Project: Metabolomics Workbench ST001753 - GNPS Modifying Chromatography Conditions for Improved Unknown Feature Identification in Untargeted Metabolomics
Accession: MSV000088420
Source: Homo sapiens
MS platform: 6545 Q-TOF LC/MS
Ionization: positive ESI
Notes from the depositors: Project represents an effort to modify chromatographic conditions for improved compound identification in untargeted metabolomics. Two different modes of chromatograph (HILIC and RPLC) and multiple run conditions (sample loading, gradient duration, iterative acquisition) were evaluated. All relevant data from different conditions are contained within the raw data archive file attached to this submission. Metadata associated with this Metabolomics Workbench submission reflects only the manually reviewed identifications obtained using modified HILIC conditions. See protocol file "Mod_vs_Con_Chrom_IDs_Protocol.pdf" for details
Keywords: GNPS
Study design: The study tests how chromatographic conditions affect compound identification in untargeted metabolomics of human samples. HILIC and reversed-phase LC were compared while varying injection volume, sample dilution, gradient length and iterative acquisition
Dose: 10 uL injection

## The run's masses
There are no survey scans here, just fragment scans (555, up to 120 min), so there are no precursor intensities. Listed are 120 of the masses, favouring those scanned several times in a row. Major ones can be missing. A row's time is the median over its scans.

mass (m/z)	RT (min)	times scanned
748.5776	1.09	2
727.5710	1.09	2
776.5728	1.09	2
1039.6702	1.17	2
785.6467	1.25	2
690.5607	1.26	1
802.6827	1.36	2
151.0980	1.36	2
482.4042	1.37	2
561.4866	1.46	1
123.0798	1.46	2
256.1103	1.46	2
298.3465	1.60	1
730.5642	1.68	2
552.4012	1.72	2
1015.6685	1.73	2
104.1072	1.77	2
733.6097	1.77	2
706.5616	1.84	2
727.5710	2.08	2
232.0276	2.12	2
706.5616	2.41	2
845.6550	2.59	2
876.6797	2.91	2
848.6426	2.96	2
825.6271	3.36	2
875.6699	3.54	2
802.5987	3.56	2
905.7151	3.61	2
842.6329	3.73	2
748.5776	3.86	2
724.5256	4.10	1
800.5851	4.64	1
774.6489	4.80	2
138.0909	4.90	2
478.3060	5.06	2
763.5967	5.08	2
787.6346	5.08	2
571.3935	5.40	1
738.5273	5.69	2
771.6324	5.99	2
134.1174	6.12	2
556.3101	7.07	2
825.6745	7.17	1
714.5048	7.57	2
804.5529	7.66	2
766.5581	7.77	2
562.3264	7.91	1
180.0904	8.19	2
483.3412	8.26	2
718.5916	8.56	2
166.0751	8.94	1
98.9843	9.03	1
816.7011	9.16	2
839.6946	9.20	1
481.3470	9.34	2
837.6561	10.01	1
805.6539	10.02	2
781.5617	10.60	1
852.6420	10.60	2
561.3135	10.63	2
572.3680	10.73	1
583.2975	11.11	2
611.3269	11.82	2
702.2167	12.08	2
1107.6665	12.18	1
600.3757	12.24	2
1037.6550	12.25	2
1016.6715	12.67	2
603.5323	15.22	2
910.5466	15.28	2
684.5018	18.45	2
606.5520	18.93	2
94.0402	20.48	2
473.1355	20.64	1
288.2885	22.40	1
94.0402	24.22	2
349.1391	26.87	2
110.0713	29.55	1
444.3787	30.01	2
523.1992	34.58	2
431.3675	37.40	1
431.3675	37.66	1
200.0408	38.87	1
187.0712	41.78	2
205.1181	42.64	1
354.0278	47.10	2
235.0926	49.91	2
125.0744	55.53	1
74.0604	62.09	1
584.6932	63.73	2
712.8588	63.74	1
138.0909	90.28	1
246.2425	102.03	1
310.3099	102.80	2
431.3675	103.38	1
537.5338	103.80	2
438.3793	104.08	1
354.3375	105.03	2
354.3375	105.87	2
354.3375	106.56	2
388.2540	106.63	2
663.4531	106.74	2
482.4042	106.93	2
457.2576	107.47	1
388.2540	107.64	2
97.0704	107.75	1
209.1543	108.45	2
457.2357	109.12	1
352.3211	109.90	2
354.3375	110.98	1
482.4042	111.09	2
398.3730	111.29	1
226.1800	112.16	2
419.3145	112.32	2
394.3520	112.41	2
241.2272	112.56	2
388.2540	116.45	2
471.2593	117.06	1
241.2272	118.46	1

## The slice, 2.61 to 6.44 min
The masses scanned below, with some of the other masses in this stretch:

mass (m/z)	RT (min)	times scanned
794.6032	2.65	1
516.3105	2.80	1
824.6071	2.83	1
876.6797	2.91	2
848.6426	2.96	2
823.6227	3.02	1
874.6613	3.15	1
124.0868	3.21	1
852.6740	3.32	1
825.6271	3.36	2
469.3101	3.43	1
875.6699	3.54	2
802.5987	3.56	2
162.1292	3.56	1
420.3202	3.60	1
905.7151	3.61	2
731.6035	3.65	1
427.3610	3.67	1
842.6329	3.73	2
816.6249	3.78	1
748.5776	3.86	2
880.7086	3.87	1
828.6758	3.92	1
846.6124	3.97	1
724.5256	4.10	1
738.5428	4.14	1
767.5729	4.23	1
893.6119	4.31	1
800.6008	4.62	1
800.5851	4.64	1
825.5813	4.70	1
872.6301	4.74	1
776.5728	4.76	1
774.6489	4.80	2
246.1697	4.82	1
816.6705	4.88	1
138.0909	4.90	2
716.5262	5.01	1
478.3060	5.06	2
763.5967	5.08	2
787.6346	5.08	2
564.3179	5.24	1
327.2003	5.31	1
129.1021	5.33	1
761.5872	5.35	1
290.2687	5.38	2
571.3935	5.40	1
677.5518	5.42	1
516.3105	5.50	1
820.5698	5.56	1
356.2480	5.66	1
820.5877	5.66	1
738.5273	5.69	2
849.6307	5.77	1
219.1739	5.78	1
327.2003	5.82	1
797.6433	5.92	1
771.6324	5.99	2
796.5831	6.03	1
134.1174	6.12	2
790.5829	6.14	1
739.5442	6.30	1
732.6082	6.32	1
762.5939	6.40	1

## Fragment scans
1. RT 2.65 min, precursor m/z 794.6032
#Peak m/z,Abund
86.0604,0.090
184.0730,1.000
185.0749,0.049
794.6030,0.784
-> Lipid: PC O-38:5 (C46H84NO7P, [M+H]+).
Assigned peaks:
86.0604 = C4H8NO+
184.0730 = C5H15NO4P+
794.6030 = C46H85NO7P+ precursor

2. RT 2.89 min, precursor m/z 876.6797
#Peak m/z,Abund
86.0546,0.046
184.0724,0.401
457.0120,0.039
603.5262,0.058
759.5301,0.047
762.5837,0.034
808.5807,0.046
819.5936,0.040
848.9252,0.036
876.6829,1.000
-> [M+H]+ of PC O-44:6, C52H94NO7P (rule-based lipid annotation). Only the total of carbons and double bonds is known.
Assigned peaks:
184.0724 = C5H15NO4P+
762.5837 = C45H81NO6P+
876.6829 = C52H95NO7P+ precursor

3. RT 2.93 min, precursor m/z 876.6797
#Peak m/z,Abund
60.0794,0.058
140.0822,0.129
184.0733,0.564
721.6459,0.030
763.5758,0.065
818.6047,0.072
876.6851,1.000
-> [M+H]+ of PC O-44:6, C52H94NO7P (rule-based lipid annotation).
Assigned peaks:
184.0733 = C5H15NO4P+
763.5758 = C49H80O4P+
818.6047 = C48H85NO7P+
876.6851 = C52H95NO7P+ precursor

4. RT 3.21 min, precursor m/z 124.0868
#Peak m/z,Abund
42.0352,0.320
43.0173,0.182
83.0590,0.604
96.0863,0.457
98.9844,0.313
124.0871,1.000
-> Ion formula C6H10N3+; adduct and structure open. A better scan would help confirm this.

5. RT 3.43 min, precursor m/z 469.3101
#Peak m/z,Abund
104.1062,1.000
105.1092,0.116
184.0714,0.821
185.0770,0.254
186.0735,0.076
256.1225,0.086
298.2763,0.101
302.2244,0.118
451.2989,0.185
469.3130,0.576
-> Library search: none. No confident formula. Neutral losses: H2O to 451.2989. By mass alone: 104.1062 C5H14NO+.

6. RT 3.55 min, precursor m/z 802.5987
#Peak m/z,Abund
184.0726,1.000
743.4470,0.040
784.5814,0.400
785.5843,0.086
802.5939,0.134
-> Probably PC 36:2;O, C44H84NO9P, as [M+H]+. (p = 0.90).
Assigned peaks:
184.0726 = C5H15NO4P+
784.5814 = C44H83NO8P+
802.5939 = C44H85NO9P+ precursor

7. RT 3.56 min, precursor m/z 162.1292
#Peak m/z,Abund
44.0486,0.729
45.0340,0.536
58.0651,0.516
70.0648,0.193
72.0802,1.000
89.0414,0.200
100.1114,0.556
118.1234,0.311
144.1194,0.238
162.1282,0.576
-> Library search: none. No confident formula. Neutral losses: H2O to 144.1194. By mass alone: 100.1114 C6H14N+, 72.0802 C4H10N+, 70.0648 C4H8N+, 58.0651 C3H8N+, 44.0486 C2H6N+.

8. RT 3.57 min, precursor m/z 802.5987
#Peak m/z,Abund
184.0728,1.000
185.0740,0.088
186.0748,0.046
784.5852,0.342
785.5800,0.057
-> Probably PC 36:2;O, C44H84NO9P, as [M+H]+. (p = 0.89).
Assigned peaks:
184.0728 = C5H15NO4P+
784.5852 = C44H83NO8P+

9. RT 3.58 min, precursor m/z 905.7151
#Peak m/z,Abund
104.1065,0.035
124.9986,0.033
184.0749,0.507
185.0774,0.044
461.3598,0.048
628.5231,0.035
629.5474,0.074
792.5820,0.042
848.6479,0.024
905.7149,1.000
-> Tentatively the lipid PC O-46:6 (C54H98NO7P, [M+H]+). The selected precursor is its M+1 isotope peak. (p = 0.58)

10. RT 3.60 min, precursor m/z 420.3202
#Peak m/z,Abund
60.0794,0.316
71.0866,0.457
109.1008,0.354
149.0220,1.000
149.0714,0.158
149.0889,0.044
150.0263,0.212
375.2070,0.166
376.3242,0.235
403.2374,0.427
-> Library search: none. No confident formula. By mass alone: 109.1008 C8H13+, 71.0866 C5H11+.

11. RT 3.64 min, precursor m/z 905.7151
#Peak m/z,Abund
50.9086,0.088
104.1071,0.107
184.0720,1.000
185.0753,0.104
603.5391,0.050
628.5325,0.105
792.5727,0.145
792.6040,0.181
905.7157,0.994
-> Probably PC O-46:6, C54H98NO7P, as [M+H]+. The selected precursor is its M+1 isotope peak. (p = 0.71)

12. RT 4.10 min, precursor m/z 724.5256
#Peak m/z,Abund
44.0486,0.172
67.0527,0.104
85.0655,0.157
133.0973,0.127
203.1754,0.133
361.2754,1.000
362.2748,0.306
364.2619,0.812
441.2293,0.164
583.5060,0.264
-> Ion formula C41H75NO7P+; adduct and structure open. (p = 0.99). Likely class: Glycerophospholipids.
Assigned peaks:
44.0486 = C2H6N+
85.0655 = C5H9O+
441.2293 = C22H36NO6P+•
583.5060 = C39H67O3+

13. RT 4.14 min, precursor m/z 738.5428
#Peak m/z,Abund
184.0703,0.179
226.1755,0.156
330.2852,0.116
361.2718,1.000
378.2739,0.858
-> Ion formula C42H77NO7P+; adduct and structure open. (p = 1.00).
Assigned peaks:
361.2718 = C23H37O3+
378.2739 = C19H41NO4P+

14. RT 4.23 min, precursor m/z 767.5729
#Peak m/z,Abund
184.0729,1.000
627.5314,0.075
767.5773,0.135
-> Best ion formula, uncertain: C44H81NO7P+. The selected precursor is its M+1 isotope peak. (p = 0.50)

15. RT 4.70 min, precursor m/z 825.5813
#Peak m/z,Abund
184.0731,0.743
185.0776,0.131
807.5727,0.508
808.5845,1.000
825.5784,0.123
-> Best ion formula, uncertain: C46H83NO9P+. The selected precursor is its M+1 isotope peak. (p = 0.70)

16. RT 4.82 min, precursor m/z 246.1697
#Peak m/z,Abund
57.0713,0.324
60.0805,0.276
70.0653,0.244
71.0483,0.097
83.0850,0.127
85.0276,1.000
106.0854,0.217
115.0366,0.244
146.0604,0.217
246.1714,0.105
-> Ion formula C12H24NO4+; adduct and structure open. (p = 0.99). Likely class: Fatty Acyls.
Assigned peaks:
60.0805 = C3H10N+
70.0653 = C4H8N+
71.0483 = C4H7O+
83.0850 = C6H11+
85.0276 = C4H5O2+
106.0854 = C4H12NO2+
246.1714 = C12H24NO4+ precursor

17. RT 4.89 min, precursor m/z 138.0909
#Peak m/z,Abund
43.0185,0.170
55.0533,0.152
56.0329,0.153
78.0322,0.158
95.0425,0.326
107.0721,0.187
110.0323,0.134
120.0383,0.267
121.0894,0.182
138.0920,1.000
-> Best ion formula, uncertain: C8H12NO+.

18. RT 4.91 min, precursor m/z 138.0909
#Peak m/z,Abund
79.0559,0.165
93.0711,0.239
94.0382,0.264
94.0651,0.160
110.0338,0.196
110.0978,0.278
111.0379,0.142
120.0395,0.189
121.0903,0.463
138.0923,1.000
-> Best ion formula, uncertain: C8H12NO+. A better scan would help confirm this.

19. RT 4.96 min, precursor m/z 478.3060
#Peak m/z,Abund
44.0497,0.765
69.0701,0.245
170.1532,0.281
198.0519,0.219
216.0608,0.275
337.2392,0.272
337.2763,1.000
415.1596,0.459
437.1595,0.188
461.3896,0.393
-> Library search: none. No confident formula. By mass alone: 69.0701 C5H9+, 44.0497 C2H6N+.

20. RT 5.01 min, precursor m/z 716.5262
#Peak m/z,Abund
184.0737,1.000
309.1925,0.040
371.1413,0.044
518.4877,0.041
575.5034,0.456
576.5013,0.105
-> Ion formula C39H75NO8P+; adduct and structure open. (p = 1.00). Likely class: Glycerophospholipids.
Assigned peaks:
184.0737 = C5H15NO4P+
575.5034 = C37H67O4+

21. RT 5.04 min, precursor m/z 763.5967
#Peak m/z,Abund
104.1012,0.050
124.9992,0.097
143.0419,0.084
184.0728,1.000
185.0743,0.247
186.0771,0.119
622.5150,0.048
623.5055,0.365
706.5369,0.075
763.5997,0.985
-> Ion C41H84N2O8P+, likely [M+NH4]+ of C41H80NO8P; structure open. (p = 0.83).
Assigned peaks:
124.9992 = C2H6O4P+
184.0728 = C5H15NO4P+
622.5150 = C34H73NO6P+
706.5369 = C38H77NO8P+
763.5997 = C41H84N2O8P+ precursor

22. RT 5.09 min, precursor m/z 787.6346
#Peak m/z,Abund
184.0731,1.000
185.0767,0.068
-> Best ion formula, uncertain: C44H88N2O7P+. (p = 0.58).
Assigned peaks:
184.0731 = C5H15NO4P+

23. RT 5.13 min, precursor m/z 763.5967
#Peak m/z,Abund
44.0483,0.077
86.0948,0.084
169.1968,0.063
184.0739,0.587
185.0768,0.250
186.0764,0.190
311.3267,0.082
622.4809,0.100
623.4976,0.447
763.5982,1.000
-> Ion C41H84N2O8P+, likely [M+H]+ of C41H83N2O8P; structure open. (p = 0.84).
Assigned peaks:
44.0483 = C2H6N+
184.0739 = C5H15NO4P+
622.4809 = C33H69NO7P+
623.4976 = C34H72O7P+
763.5982 = C41H84N2O8P+ precursor

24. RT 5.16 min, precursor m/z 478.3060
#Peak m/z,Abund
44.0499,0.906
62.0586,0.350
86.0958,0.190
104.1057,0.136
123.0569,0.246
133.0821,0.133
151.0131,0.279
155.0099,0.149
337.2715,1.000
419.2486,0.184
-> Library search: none. No confident formula. By mass alone: 104.1057 C5H14NO+, 86.0958 C5H12N+, 44.0499 C2H6N+.

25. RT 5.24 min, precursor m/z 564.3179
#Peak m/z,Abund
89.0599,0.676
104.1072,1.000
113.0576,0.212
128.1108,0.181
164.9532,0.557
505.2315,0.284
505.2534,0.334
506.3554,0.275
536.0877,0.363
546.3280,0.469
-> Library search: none. No confident formula. By mass alone: 104.1072 C5H14NO+, 89.0599 C4H9O2+.

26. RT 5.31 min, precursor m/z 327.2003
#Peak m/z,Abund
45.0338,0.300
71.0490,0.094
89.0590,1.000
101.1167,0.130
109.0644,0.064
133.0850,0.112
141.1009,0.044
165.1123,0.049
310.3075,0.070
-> [M+H]+ of C14H30O8; probably heptaethylene glycol, OCCOCCOCCOCCOCCOCCOCCO or a near isomer. (p = 0.80).
Assigned peaks:
45.0338 = C2H5O+
71.0490 = C4H7O+
89.0590 = C4H9O2+
109.0644 = C7H9O+
133.0850 = C6H13O3+
165.1123 = C7H17O4+
Ranked candidates for C14H30O8 [M+H]+:
44% heptaethylene glycol, OCCOCCOCCOCCOCCOCCOCCO
56% not listed

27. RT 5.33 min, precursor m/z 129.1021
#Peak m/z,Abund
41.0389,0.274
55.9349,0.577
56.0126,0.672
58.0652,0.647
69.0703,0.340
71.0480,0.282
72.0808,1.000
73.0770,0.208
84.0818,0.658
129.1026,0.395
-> Ion C6H13N2O+, likely [M+H]+ of C6H12N2O; structure open. (p = 0.94).
Assigned peaks:
41.0389 = C3H5+
56.0126 = C2H2NO+
58.0652 = C3H8N+
69.0703 = C5H9+
71.0480 = C4H7O+
72.0808 = C4H10N+
73.0770 = C3H9N2+
84.0818 = C5H10N+
129.1026 = C6H13N2O+ precursor

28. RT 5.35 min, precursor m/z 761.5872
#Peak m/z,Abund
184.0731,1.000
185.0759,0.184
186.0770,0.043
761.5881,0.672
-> Probably PC 34:1, C42H82NO8P, as [M+H]+. The selected precursor is its M+1 isotope peak. (p = 0.87)

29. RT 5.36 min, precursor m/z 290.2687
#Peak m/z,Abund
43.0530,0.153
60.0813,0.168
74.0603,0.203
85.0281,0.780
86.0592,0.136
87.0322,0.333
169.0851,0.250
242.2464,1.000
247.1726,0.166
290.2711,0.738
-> Best ion formula, uncertain: C16H36NO3+. (p = 0.87).
Assigned peaks:
43.0530 = C3H7+
60.0813 = C3H10N+
74.0603 = C3H8NO+
85.0281 = C4H5O2+
86.0592 = C4H8NO+
242.2464 = C15H32NO+
290.2711 = C16H36NO3+ precursor

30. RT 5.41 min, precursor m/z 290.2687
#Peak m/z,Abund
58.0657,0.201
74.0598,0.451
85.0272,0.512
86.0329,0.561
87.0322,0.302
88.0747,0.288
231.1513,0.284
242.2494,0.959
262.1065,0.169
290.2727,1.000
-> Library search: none. No confident formula. By mass alone: 88.0747 C4H10NO+, 74.0598 C3H8NO+, 58.0657 C3H8N+.

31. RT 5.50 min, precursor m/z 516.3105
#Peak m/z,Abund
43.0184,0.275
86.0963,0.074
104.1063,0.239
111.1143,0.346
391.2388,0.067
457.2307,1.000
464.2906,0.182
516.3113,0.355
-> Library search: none. No confident formula. By mass alone: 104.1063 C5H14NO+, 86.0963 C5H12N+, 43.0184 C2H3O+.

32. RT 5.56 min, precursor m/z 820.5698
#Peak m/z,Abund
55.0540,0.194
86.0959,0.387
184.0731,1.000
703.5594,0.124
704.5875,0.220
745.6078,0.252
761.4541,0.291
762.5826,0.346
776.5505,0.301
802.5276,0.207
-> Best ion formula, uncertain: C43H83NO11P+. (p = 0.62).
Assigned peaks:
55.0540 = C4H7+
86.0959 = C5H12N+
184.0731 = C5H15NO4P+
703.5594 = C40H80O7P+

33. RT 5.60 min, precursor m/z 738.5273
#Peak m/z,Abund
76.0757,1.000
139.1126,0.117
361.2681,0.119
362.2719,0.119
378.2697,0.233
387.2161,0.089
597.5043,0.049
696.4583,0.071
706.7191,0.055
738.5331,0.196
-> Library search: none. No confident formula. By mass alone: 139.1126 C9H15O+, 76.0757 C3H10NO+.

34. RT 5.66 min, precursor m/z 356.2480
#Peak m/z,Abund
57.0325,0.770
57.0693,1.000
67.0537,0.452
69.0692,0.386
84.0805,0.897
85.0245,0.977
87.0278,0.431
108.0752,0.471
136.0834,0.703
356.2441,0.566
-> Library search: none. No confident formula. By mass alone: 84.0805 C5H10N+, 69.0692 C5H9+, 67.0537 C5H7+, 57.0693 C4H9+, 57.0325 C3H5O+.

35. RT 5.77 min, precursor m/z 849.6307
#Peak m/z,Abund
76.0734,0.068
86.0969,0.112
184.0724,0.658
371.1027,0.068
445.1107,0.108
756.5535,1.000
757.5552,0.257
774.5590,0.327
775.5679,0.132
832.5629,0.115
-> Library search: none. No confident formula. By mass alone: 86.0969 C5H12N+.

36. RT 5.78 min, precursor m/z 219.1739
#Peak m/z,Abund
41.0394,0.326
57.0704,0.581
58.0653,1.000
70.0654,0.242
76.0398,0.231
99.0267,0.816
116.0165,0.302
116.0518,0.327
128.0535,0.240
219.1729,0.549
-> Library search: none. No confident formula. By mass alone: 57.0704 C4H9+, 41.0394 C3H5+.

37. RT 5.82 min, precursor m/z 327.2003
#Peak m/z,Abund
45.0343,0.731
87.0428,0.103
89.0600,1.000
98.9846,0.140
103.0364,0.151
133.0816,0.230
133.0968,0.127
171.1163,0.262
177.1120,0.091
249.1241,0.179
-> [M+H]+ of C14H30O8; probably heptaethylene glycol, OCCOCCOCCOCCOCCOCCOCCO or a near isomer. (p = 0.81). Likely class: Organooxygen compounds.
Assigned peaks:
45.0343 = C2H5O+
87.0428 = C4H7O2+
89.0600 = C4H9O2+
171.1163 = C13H15+
177.1120 = C8H17O4+
Ranked candidates for C14H30O8 [M+H]+:
44% heptaethylene glycol, OCCOCCOCCOCCOCCOCCOCCO
56% not listed

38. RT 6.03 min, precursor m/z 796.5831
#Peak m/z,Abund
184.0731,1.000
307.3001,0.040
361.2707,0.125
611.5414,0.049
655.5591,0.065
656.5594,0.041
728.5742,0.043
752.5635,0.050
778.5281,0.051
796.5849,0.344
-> Ion formula C45H83NO8P+; adduct and structure open. (p = 1.00). Likely class: Glycerophospholipids.
Assigned peaks:
184.0731 = C5H15NO4P+
307.3001 = C21H39O+
361.2707 = C23H37O3+
611.5414 = C41H71O3+
656.5594 = C42H74NO4+
752.5635 = C43H79NO7P+
796.5849 = C45H83NO8P+ precursor

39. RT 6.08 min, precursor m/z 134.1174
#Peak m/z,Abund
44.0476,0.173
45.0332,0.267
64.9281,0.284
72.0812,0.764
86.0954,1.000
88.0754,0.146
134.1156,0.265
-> Ion formula C6H16NO2+; adduct and structure open. (p = 1.00). Likely class: Organonitrogen compounds.
Assigned peaks:
45.0332 = C2H5O+
72.0812 = C4H10N+
86.0954 = C5H12N+
88.0754 = C4H10NO+

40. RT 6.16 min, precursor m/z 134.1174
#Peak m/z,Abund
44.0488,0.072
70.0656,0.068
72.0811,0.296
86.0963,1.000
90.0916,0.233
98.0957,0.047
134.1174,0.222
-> Ion C6H16NO2+, likely [M+H]+ of C6H15NO2; structure open. (p = 0.71). Likely class: Organonitrogen compounds.
Assigned peaks:
44.0488 = C2H6N+
70.0656 = C4H8N+
72.0811 = C4H10N+
86.0963 = C5H12N+
90.0916 = C4H12NO+
98.0957 = C6H12N+
134.1174 = C6H16NO2+ precursor

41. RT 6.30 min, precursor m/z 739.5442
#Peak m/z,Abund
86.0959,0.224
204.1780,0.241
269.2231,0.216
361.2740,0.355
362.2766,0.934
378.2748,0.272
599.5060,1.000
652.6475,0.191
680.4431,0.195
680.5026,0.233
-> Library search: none. No confident formula. By mass alone: 86.0959 C5H12N+.

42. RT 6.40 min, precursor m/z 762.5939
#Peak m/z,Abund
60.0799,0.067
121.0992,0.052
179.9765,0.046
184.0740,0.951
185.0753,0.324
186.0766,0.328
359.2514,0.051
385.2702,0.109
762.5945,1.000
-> Ion C42H85NO8P+, likely [M+H]+ of C42H84NO8P; structure open. (p = 0.95).
Assigned peaks:
60.0799 = C3H10N+
184.0740 = C5H15NO4P+
186.0766 = C8H12NO4+
385.2702 = C18H42O6P+
762.5945 = C42H85NO8P+ precursor

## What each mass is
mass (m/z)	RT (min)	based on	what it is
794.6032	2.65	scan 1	PC O-38:5, C46H84NO7P [M+H]+
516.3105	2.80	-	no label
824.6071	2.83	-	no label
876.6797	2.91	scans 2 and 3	PC O-44:6, C52H94NO7P [M+H]+
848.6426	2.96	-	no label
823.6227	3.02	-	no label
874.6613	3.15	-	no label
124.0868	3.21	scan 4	probably C6H10N3+
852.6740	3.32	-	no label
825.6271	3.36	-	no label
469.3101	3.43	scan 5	no label
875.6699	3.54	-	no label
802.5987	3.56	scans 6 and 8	likely PC 36:2;O, C44H84NO9P [M+H]+
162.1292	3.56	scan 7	no label
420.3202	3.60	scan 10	no label
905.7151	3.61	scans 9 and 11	perhaps an isotope peak of C54H99NO7P+
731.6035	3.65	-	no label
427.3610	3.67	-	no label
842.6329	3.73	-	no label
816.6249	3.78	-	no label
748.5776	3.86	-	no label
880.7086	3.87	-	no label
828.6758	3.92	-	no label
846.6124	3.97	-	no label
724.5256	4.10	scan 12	C41H75NO7P+
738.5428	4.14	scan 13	C42H77NO7P+
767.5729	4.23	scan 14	perhaps an isotope peak of C44H81NO7P+
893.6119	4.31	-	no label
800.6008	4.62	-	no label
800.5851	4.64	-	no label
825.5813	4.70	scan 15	perhaps an isotope peak of C46H83NO9P+
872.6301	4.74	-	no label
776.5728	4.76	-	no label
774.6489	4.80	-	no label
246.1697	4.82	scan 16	C12H24NO4+
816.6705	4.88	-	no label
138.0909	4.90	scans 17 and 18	tentatively C8H12NO+
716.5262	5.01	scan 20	C39H75NO8P+
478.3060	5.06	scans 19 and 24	no label
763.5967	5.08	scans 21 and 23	probably C41H80NO8P [M+NH4]+
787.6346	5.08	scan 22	tentatively C44H88N2O7P+
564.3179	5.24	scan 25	no label
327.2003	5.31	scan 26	likely heptaethylene glycol or an isomer, C14H30O8 [M+H]+, usually a lab contaminant
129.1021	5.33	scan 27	probably C6H12N2O [M+H]+
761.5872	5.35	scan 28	perhaps an isotope peak of C42H83NO8P+
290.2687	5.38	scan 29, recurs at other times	tentatively C16H36NO3+ (perhaps background, or a peak's tail)
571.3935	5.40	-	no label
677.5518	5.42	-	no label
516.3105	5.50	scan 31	no label
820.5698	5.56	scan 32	tentatively C43H83NO11P+
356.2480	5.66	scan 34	no label
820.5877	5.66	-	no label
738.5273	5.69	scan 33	no label
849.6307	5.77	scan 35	no label
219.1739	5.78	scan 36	no label
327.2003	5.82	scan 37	likely heptaethylene glycol or an isomer, C14H30O8 [M+H]+, usually a lab contaminant
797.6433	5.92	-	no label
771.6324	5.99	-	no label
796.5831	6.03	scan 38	C45H83NO8P+
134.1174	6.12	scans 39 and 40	probably C6H15NO2 [M+H]+
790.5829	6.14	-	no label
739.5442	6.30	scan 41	no label
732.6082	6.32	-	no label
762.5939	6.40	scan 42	probably C42H84NO8P [M+H]+